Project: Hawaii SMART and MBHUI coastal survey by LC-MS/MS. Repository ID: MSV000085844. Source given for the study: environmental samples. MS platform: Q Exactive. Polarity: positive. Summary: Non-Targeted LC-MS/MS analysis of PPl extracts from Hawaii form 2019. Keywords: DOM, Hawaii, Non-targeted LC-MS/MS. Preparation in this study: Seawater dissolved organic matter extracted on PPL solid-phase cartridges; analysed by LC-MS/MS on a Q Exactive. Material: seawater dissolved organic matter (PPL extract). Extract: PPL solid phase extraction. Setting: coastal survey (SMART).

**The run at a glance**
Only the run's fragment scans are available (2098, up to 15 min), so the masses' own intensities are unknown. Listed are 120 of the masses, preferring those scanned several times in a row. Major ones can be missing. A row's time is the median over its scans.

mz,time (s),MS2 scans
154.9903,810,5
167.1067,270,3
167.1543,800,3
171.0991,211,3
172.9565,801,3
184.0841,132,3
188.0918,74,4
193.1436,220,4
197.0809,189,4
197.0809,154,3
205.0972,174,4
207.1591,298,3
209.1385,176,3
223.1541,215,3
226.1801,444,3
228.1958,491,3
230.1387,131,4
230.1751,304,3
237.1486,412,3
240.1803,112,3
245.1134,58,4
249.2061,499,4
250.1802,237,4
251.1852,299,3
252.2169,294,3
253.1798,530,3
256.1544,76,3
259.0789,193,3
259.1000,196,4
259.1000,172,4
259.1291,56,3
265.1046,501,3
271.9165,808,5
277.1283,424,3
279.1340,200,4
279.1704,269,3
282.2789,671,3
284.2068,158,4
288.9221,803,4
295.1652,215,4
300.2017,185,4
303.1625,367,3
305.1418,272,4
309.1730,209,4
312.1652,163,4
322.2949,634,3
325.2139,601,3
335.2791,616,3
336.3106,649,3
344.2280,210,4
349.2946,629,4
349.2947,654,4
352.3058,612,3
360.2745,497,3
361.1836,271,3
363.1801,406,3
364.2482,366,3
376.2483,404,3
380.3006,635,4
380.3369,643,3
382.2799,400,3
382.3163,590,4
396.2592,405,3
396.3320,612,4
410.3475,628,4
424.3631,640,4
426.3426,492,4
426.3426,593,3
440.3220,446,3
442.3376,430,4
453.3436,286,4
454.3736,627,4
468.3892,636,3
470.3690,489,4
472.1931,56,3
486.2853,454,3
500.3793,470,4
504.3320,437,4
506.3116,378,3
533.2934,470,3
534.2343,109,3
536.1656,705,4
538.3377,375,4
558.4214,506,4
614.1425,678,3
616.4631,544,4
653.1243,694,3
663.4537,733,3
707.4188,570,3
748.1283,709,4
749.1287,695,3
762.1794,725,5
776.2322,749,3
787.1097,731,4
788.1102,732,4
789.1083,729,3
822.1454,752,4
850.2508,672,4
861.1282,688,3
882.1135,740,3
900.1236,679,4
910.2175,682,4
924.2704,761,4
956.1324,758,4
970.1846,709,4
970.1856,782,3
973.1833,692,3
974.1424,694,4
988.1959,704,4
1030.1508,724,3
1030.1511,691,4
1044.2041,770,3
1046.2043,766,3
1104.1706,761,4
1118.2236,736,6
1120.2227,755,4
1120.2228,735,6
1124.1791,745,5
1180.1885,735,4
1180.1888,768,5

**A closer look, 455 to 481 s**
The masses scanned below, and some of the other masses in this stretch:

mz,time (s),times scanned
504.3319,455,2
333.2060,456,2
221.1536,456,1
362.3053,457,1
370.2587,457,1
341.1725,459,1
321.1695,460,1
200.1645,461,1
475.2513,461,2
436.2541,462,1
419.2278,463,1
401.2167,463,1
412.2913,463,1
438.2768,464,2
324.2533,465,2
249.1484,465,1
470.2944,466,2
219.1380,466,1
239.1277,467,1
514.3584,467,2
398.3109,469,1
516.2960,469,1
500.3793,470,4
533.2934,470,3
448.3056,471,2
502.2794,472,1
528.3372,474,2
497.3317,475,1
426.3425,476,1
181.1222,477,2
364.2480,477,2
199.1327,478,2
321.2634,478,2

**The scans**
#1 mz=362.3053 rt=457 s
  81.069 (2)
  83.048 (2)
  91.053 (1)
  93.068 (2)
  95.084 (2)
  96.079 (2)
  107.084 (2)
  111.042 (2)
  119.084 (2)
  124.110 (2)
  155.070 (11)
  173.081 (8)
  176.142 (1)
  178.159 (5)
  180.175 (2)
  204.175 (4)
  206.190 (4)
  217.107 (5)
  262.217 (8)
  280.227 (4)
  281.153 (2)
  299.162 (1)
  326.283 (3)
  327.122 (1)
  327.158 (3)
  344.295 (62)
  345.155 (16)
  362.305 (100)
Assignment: Losses from the precursor: H2O to 344.295. Tentative formulas, best first: C23H40NO2+ 0.93. If right, neutral C23H39NO2, [M+H]+. Assuming C23H40NO2+: assigned ions: 344.295 C23H38NO+, 280.227 C17H30NO2+, 262.217 C17H28NO+, 206.190 C14H24N+, 204.175 C14H22N+, 178.159 C12H20N+.

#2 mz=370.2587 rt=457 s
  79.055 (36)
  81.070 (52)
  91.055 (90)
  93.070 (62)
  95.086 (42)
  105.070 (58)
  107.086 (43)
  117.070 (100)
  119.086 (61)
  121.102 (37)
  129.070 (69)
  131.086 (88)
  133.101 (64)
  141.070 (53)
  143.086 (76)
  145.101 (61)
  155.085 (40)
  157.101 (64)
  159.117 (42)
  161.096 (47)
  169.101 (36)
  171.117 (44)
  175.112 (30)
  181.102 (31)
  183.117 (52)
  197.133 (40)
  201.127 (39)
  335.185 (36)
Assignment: Ion formula C20H36NO5+; adduct and structure open.
Peak formulas, by exact mass:
79.055: C6H7+
81.070: C6H9+
91.055: C7H7+
93.070: C7H9+
95.086: C7H11+
105.070: C8H9+
107.086: C8H11+
117.070: C9H9+
119.086: C9H11+
121.102: C9H13+
129.070: C10H9+
131.086: C10H11+
133.101: C10H13+
141.070: C11H9+
143.086: C11H11+
145.101: C11H13+
155.085: C12H11+
157.101: C12H13+
159.117: C12H15+
161.096: C11H13O+
169.101: C13H13+
171.117: C13H15+
175.112: C12H15O+
181.102: C14H13+
183.117: C14H15+
197.133: C15H17+
201.127: C14H17O+

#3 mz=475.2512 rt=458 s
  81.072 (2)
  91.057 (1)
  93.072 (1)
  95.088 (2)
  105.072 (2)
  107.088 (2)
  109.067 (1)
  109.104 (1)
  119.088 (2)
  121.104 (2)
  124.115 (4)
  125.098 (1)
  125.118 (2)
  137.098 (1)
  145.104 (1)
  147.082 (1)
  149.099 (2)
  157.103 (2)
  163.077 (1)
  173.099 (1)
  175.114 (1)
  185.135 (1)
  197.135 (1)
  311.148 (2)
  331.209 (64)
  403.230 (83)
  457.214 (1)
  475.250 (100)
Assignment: Tentative formulas, best first: C27H39O5S+ 0.62. If right, neutral C27H38O5S, [M+H]+. Assuming C27H39O5S+: fragment formulas: 403.230 C24H35O3S+, 331.209 C21H31OS+.

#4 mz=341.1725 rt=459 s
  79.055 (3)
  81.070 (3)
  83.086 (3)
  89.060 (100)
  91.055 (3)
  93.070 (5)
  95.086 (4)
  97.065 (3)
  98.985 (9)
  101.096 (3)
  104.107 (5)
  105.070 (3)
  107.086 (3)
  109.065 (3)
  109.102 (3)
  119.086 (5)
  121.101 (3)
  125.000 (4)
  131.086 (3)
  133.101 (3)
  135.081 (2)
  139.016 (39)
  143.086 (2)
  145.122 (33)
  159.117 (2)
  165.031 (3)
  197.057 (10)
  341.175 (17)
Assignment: Ion formula probably C14H30O7P+.
Peak formulas, by exact mass:
89.060: C4H9O2+
93.070: C7H9+
95.086: C7H11+
98.985: H4O4P+
119.086: C9H11+
139.016: C3H8O4P+
145.122: C8H17O2+
197.057: C6H14O5P+
341.175: precursor

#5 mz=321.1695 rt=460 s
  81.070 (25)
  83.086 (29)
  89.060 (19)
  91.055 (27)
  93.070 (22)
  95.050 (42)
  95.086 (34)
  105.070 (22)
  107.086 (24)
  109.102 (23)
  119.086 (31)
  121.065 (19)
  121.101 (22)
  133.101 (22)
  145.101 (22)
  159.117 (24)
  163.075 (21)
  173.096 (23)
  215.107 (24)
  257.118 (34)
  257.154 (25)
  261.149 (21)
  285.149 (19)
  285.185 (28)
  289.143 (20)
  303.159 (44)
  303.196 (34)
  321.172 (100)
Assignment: Ion C18H25O5+, likely [M+H]+ of C18H24O5; structure open.
Peak formulas, by exact mass:
81.070: C6H9+
83.086: C6H11+
91.055: C7H7+
93.070: C7H9+
95.050: C6H7O+
95.086: C7H11+
105.070: C8H9+
107.086: C8H11+
109.102: C8H13+
119.086: C9H11+
121.065: C8H9O+
121.101: C9H13+
133.101: C10H13+
145.101: C11H13+
159.117: C12H15+
163.075: C10H11O2+
173.096: C12H13O+
215.107: C14H15O2+
257.118: C16H17O3+
257.154: C17H21O2+
261.149: C16H21O3+
285.149: C18H21O3+
303.159: C18H23O4+
321.172: precursor

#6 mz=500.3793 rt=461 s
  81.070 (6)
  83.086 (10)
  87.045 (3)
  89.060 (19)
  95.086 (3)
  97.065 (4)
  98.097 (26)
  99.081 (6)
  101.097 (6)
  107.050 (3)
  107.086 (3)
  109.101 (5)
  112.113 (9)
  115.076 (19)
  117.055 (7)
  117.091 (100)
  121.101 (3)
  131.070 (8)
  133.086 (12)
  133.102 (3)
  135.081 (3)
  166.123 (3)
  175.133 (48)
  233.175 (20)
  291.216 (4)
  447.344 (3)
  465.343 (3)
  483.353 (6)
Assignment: Ion formula C24H54NO9+; adduct and structure open. Likely class: Organooxygen compounds.
Peak formulas, by exact mass:
81.070: C6H9+
83.086: C6H11+
89.060: C4H9O2+
97.065: C6H9O+
99.081: C6H11O+
101.097: C6H13O+
109.101: C8H13+
115.076: C6H11O2+
117.055: C5H9O3+
117.091: C6H13O2+
131.070: C6H11O3+
133.086: C6H13O3+
175.133: C9H19O3+
233.175: C12H25O4+
483.353: C24H51O9+

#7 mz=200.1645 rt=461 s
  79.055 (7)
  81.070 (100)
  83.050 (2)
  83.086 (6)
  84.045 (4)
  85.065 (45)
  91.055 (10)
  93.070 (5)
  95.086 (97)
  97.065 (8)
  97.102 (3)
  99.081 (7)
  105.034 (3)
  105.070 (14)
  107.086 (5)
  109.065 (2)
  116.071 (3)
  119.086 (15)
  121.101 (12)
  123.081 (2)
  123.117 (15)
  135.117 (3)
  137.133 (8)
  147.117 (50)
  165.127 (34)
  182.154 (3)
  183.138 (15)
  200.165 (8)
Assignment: Ion formula C11H22NO2+; adduct and structure open.
Peak formulas, by exact mass:
79.055: C6H7+
81.070: C6H9+
83.086: C6H11+
85.065: C5H9O+
91.055: C7H7+
93.070: C7H9+
95.086: C7H11+
97.065: C6H9O+
99.081: C6H11O+
105.070: C8H9+
107.086: C8H11+
119.086: C9H11+
121.101: C9H13+
123.117: C9H15+
137.133: C10H17+
147.117: C11H15+
165.127: C11H17O+
183.138: C11H19O2+
200.165: precursor

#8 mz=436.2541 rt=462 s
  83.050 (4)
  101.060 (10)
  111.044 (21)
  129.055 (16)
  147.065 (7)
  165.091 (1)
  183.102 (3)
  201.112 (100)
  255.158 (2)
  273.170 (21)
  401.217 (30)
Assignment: Ion formula C20H38NO9+; adduct and structure open. Likely class: Hydroxy acids and derivatives.
Peak formulas, by exact mass:
101.060: C5H9O2+
111.044: C6H7O2+
129.055: C6H9O3+
147.065: C6H11O4+
201.112: C10H17O4+
273.170: C14H25O5+
401.217: C20H33O8+

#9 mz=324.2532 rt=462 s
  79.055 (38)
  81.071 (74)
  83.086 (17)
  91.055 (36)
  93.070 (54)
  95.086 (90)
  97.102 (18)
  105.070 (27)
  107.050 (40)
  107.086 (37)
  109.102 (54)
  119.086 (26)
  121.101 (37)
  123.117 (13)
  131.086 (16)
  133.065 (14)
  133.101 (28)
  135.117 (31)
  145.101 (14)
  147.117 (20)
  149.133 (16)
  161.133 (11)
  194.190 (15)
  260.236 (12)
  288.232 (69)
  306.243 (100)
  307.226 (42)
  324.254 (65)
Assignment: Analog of rosiptor (C=C1CCC2C(CN)C(C3(C)CCC(O)CC3CO)CCC12C); mass difference +1.9793, +O -CH2. 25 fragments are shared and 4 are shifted. Formula C19H33NO3, [M+H]+. The scaffold is a hypothesis.
Peak formulas, by exact mass:
79.055: C6H7+
81.071: C6H9+
83.086: C6H11+
91.055: C7H7+
93.070: C7H9+
95.086: C7H11+
97.102: C7H13+
105.070: C8H9+
107.050: C7H7O+
107.086: C8H11+
109.102: C8H13+
119.086: C9H11+
121.101: C9H13+
123.117: C9H15+
131.086: C10H11+
133.065: C9H9O+
133.101: C10H13+
135.117: C10H15+
145.101: C11H13+
147.117: C11H15+
149.133: C11H17+
161.133: C12H17+
288.232: C19H30NO+
306.243: C19H32NO2+
324.254: precursor

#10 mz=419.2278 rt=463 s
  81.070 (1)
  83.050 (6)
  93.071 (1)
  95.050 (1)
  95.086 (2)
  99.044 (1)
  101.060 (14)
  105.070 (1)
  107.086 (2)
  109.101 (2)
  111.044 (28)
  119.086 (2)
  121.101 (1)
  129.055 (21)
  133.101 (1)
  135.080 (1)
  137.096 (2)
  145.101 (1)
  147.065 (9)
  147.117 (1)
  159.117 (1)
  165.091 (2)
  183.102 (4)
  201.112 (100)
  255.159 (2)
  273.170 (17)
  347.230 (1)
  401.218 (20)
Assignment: Likely (AA-BD)2 linear, O=C(O)CCCCC(=O)OCCCCOC(=O)CCCCC(=O)OCCCCO or a close isomer (C20H34O9, [M+H]+).
Candidates for C20H34O9 [M+H]+, with the chance of each:
0.18 (AA-BD)2 linear, O=C(O)CCCCC(=O)OCCCCOC(=O)CCCCC(=O)OCCCCO
0.82 none of these
Peak formulas, by exact mass:
83.050: C5H7O+
101.060: C5H9O2+
111.044: C6H7O2+
129.055: C6H9O3+
147.065: C6H11O4+
183.102: C10H15O3+
201.112: C10H17O4+
273.170: C14H25O5+
401.218: C20H33O8+

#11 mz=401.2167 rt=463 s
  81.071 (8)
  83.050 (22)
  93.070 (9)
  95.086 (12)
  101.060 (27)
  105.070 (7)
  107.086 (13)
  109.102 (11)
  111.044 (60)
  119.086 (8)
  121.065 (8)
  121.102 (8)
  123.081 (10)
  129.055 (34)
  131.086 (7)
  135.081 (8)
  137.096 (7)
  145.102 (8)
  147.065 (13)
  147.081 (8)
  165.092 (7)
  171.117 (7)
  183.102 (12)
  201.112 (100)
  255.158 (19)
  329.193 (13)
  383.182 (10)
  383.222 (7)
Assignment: Comes out with scan 10, and together they fit one molecule, C20H34O9, as [M+H]+ there and [M+H-H2O]+ here. Going by this scan only: The ion at 201.112 would be the monomer if this is a proton-bound dimer. Tentative formulas, best first: C20H33O8+ 0.82. If right, neutral C20H32O8, [M+H]+. Assuming C20H33O8+: fragment formulas: 201.112 C10H17O4+, 183.102 C10H15O3+, 171.117 C13H15+, 165.092 C10H13O2+, 147.081 C10H11O+, 147.065 C6H11O4+, 145.102 C11H13+, 137.096 C9H13O+, 135.081 C9H11O+, 131.086 C10H11+, 129.055 C6H9O3+, 123.081 C8H11O+, 121.102 C9H13+, 121.065 C8H9O+, 119.086 C9H11+, 111.044 C6H7O2+, 109.102 C8H13+, 107.086 C8H11+, 105.070 C8H9+, 101.060 C5H9O2+, 95.086 C7H11+, 93.070 C7H9+, 83.050 C5H7O+, 81.071 C6H9+.

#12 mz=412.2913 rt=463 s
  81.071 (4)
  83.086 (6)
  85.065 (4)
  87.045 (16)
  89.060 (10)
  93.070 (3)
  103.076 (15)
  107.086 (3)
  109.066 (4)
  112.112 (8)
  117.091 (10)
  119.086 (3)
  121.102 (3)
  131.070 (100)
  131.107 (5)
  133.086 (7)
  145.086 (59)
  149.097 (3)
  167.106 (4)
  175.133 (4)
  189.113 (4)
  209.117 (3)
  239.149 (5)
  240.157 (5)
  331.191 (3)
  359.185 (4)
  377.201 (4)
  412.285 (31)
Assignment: Ion C19H42NO8+, likely [M+NH4]+ of C19H38O8; structure open.
Candidates for C19H38O8 [M+NH4]+, with the chance of each:
0.46 CCCCOCCOCCOCCOCCOCCOCCC(=O)OCC
0.04 CCC(C)COCCOCCOCCOCCOCCOCCC(=O)OC
0.50 none of these
Peak formulas, by exact mass:
83.086: C6H11+
87.045: C4H7O2+
89.060: C4H9O2+
103.076: C5H11O2+
117.091: C6H13O2+
131.070: C6H11O3+
131.107: C7H15O2+
133.086: C6H13O3+
145.086: C7H13O3+
175.133: C9H19O3+
239.149: C10H23O6+

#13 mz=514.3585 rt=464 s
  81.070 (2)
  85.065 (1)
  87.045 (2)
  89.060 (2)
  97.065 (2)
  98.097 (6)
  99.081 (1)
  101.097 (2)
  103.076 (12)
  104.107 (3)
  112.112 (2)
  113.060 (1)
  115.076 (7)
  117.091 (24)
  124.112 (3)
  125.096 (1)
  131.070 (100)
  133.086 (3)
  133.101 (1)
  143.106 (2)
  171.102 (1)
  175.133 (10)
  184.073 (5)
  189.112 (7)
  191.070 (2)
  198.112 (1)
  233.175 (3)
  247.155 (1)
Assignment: Ion C24H52NO10+, likely [M+NH4]+ of C24H48O10; structure open.
Candidates for C24H48O10 [M+NH4]+, with the chance of each:
0.12 CC(O)COC(C)COC(C)COC(C)COC(C)COC(C)COC(C)COC(C)C(=O)O (in silico)
0.07 CC(O)COC(C)COC(C)COC(C)C(=O)OC(C)COC(C)COC(C)COC(C)CO
0.05 CC(O)COC(C)COC(C)COC(C)COC(C)COC(C)COC(C)COCCC(=O)O
0.76 none of these
Peak formulas, by exact mass:
103.076: C5H11O2+
115.076: C6H11O2+
117.091: C6H13O2+
131.070: C6H11O3+
175.133: C9H19O3+
189.112: C9H17O4+

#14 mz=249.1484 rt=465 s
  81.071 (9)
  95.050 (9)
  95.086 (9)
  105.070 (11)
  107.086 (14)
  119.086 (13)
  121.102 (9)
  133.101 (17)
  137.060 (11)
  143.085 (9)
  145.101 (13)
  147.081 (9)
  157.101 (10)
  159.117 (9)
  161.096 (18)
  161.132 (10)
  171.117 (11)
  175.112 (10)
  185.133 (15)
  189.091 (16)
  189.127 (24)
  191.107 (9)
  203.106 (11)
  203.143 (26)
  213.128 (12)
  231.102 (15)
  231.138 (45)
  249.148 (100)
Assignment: Ion C15H21O3+, likely [M+H]+ of C15H20O3; structure open. Likely class: Prenol lipids.
Peak formulas, by exact mass:
81.071: C6H9+
95.050: C6H7O+
95.086: C7H11+
105.070: C8H9+
107.086: C8H11+
119.086: C9H11+
121.102: C9H13+
133.101: C10H13+
137.060: C8H9O2+
143.085: C11H11+
145.101: C11H13+
147.081: C10H11O+
157.101: C12H13+
159.117: C12H15+
161.096: C11H13O+
161.132: C12H17+
171.117: C13H15+
175.112: C12H15O+
185.133: C14H17+
189.091: C12H13O2+
189.127: C13H17O+
191.107: C12H15O2+
203.106: C13H15O2+
203.143: C14H19O+
213.128: C15H17O+
231.138: C15H19O2+
249.148: precursor

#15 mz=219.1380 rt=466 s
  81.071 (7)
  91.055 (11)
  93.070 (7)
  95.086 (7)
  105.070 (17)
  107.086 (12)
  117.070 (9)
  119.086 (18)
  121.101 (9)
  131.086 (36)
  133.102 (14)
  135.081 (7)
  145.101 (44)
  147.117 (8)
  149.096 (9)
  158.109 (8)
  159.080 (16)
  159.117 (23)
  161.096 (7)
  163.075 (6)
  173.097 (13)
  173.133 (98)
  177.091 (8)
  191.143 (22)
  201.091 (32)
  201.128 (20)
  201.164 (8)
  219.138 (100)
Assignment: Ion formula C14H19O2+; adduct and structure open.
Peak formulas, by exact mass:
81.071: C6H9+
91.055: C7H7+
93.070: C7H9+
95.086: C7H11+
105.070: C8H9+
107.086: C8H11+
117.070: C9H9+
119.086: C9H11+
121.101: C9H13+
131.086: C10H11+
133.102: C10H13+
135.081: C9H11O+
145.101: C11H13+
147.117: C11H15+
149.096: C10H13O+
159.080: C11H11O+
159.117: C12H15+
161.096: C11H13O+
163.075: C10H11O2+
173.097: C12H13O+
173.133: C13H17+
177.091: C11H13O2+
191.143: C13H19O+
201.128: C14H17O+
219.138: precursor

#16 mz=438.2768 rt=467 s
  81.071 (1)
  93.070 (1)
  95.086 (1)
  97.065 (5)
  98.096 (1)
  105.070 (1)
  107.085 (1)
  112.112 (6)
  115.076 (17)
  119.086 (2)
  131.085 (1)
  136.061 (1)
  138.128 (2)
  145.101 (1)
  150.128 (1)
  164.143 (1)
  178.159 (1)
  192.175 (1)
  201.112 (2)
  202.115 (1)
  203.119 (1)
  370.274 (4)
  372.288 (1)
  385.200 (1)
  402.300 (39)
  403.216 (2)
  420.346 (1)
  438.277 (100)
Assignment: Losses from the precursor: HCl to 402.300. By mass alone: 138.128 C9H16N+, 115.076 C6H11O2+, 112.112 C7H14N+, 97.065 C6H9O+. Tentative formulas, best first: C25H41ClNO3+ 0.09.

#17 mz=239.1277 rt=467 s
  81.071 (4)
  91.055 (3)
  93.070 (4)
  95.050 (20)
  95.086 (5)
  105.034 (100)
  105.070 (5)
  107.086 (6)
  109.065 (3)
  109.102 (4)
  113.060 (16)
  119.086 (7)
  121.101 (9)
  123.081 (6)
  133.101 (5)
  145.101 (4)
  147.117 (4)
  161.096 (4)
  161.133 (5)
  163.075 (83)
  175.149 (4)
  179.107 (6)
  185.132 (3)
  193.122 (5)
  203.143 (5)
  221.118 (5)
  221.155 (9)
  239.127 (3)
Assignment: Ion C13H19O4+, likely [M+H]+ of C13H18O4; structure open. Likely class: Benzene and substituted derivatives.
Peak formulas, by exact mass:
81.071: C6H9+
95.050: C6H7O+
95.086: C7H11+
105.034: C7H5O+
105.070: C8H9+
107.086: C8H11+
109.102: C8H13+
113.060: C6H9O2+
119.086: C9H11+
121.101: C9H13+
123.081: C8H11O+
133.101: C10H13+
145.101: C11H13+
161.133: C12H17+
163.075: C10H11O2+
179.107: C11H15O2+
193.122: C12H17O2+
221.118: C13H17O3+
239.127: precursor

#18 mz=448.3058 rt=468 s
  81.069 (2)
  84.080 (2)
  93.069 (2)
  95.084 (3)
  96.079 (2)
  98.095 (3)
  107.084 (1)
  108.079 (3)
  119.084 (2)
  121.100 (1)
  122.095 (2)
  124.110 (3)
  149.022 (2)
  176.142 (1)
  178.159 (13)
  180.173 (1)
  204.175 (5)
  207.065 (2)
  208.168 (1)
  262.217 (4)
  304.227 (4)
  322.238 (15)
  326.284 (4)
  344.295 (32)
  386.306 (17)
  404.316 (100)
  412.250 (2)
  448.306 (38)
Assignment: Ion formula C26H42NO5+; adduct and structure open.
Peak formulas, by exact mass:
178.159: C12H20N+
204.175: C14H22N+
322.238: C19H32NO3+
344.295: C23H38NO+
386.306: C25H40NO2+
404.316: C25H42NO3+
448.306: precursor

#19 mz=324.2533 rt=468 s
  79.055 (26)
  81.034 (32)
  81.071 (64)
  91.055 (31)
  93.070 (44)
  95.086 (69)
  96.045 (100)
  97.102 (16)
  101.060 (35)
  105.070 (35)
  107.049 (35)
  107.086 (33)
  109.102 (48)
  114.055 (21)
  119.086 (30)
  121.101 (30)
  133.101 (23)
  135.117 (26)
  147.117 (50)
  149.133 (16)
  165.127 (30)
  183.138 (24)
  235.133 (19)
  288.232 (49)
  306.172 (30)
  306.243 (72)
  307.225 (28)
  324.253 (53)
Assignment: Ion formula C19H34NO3+; adduct and structure open.
Peak formulas, by exact mass:
79.055: C6H7+
81.034: C5H5O+
81.071: C6H9+
91.055: C7H7+
93.070: C7H9+
95.086: C7H11+
96.045: C5H6NO+
97.102: C7H13+
101.060: C5H9O2+
105.070: C8H9+
107.049: C7H7O+
107.086: C8H11+
109.102: C8H13+
114.055: C5H8NO2+
119.086: C9H11+
121.101: C9H13+
133.101: C10H13+
135.117: C10H15+
147.117: C11H15+
149.133: C11H17+
165.127: C11H17O+
183.138: C11H19O2+
288.232: C19H30NO+
306.243: C19H32NO2+
324.253: precursor

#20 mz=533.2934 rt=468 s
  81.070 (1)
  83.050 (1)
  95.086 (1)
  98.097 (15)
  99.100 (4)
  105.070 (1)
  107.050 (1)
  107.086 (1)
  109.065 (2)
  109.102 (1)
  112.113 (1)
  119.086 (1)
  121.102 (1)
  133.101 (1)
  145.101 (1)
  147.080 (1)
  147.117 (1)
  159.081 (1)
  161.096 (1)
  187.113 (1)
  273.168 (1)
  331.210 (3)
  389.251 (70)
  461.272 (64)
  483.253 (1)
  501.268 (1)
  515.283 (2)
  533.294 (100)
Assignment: Ion C24H46NaO11+, likely [M+Na]+ of C24H46O11; structure open.
Peak formulas, by exact mass:
389.251: C18H38NaO7+
461.272: C21H42NaO9+
533.294: precursor

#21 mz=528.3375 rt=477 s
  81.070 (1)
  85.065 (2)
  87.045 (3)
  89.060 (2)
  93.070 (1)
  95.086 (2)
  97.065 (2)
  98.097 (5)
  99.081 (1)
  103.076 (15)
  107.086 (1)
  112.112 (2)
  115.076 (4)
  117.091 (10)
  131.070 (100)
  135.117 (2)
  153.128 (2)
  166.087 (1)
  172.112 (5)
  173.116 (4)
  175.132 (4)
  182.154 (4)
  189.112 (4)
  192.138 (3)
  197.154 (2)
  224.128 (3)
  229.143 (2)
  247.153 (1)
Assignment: Comes out with scan 20, and together they fit one molecule, C24H46O11, as [M+Na]+ there and [M+NH4]+ here. That would make the ion C24H50NO11+.
Peak formulas, by exact mass:
103.076: C5H11O2+
117.091: C6H13O2+
131.070: C6H11O3+
172.112: C12H14N+
189.112: C9H17O4+

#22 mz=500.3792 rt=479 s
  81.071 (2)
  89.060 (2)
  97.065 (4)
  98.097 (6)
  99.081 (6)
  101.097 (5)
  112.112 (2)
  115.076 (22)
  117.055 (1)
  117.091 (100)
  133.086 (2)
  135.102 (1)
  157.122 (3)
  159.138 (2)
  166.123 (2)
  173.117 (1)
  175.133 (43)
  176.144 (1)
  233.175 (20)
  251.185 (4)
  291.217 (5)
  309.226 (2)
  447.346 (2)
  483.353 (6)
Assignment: Likely PPG (8), CC(O)COC(C)COC(C)COC(C)COC(C)COC(C)COC(C)COC(C)CO (C24H50O9, [M+NH4]+). Likely class: Organooxygen compounds.
Candidates for C24H50O9 [M+NH4]+, with the chance of each:
0.77 PPG (8), CC(O)COC(C)COC(C)COC(C)COC(C)COC(C)COC(C)COC(C)CO
0.05 OCCCOCCCOCCCOCCCOCCCOCCCOCCCOCCCO
0.04 CC(O)COC(C)COC(C)COC(C)COCC(C)OCC(C)OCC(C)OCC(C)O
0.14 none of these
Peak formulas, by exact mass:
99.081: C6H11O+
101.097: C6H13O+
115.076: C6H11O2+
117.091: C6H13O2+
175.133: C9H19O3+
233.175: C12H25O4+
483.353: C24H51O9+

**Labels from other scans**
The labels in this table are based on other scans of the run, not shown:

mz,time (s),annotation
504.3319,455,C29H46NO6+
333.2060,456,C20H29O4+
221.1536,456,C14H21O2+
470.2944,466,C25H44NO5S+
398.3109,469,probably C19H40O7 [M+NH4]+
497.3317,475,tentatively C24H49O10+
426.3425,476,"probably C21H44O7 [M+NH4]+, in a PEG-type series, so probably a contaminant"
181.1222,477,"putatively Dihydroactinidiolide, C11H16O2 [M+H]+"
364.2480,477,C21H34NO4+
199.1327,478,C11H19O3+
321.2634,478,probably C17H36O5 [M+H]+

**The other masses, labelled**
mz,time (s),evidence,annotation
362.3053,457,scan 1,not assigned
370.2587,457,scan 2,C20H36NO5+
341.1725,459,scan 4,tentatively C14H30O7P+
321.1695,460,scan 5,probably C18H24O5 [M+H]+
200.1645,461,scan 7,C11H22NO2+
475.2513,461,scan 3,not assigned
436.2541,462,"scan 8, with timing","probably [M+NH4]+ of the molecule that gives 419.2278 (likely (AA-BD)2 linear or an isomer), usually a lab contaminant"
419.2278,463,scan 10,"likely (AA-BD)2 linear or an isomer, C20H34O9 [M+H]+, usually a lab contaminant"
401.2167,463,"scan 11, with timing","probably [M+H-H2O]+ of the molecule that gives 419.2278 (likely (AA-BD)2 linear or an isomer), usually a lab contaminant"
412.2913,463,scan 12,probably C19H38O8 [M+NH4]+
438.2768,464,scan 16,not assigned
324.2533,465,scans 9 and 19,probably C19H33NO3 [M+H]+
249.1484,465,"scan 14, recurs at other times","probably C15H20O3 [M+H]+ (perhaps background, or a peak's tail)"
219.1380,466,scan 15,C14H19O2+
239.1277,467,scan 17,probably C13H18O4 [M+H]+
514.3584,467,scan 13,probably C24H48O10 [M+NH4]+
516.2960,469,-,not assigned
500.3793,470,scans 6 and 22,"likely PPG (8), C24H50O9 [M+NH4]+, usually a lab contaminant"
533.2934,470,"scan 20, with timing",probably [M+Na]+ of the molecule that gives 528.3372 (C24H46O11)
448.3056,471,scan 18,C26H42NO5+
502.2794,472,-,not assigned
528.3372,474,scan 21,probably C24H46O11 [M+NH4]+

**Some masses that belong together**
- At 463 s, 3 masses probably come from one molecule, likely (AA-BD)2 linear or an isomer (C20H34O9), usually a lab contaminant: 419.2278 [M+H]+, 436.2541 [M+NH4]+ and 401.2167 [M+H-H2O]+.
- At 474 s, 2 masses probably come from one molecule, C24H46O11: 528.3372 [M+NH4]+ and 533.2934 [M+Na]+.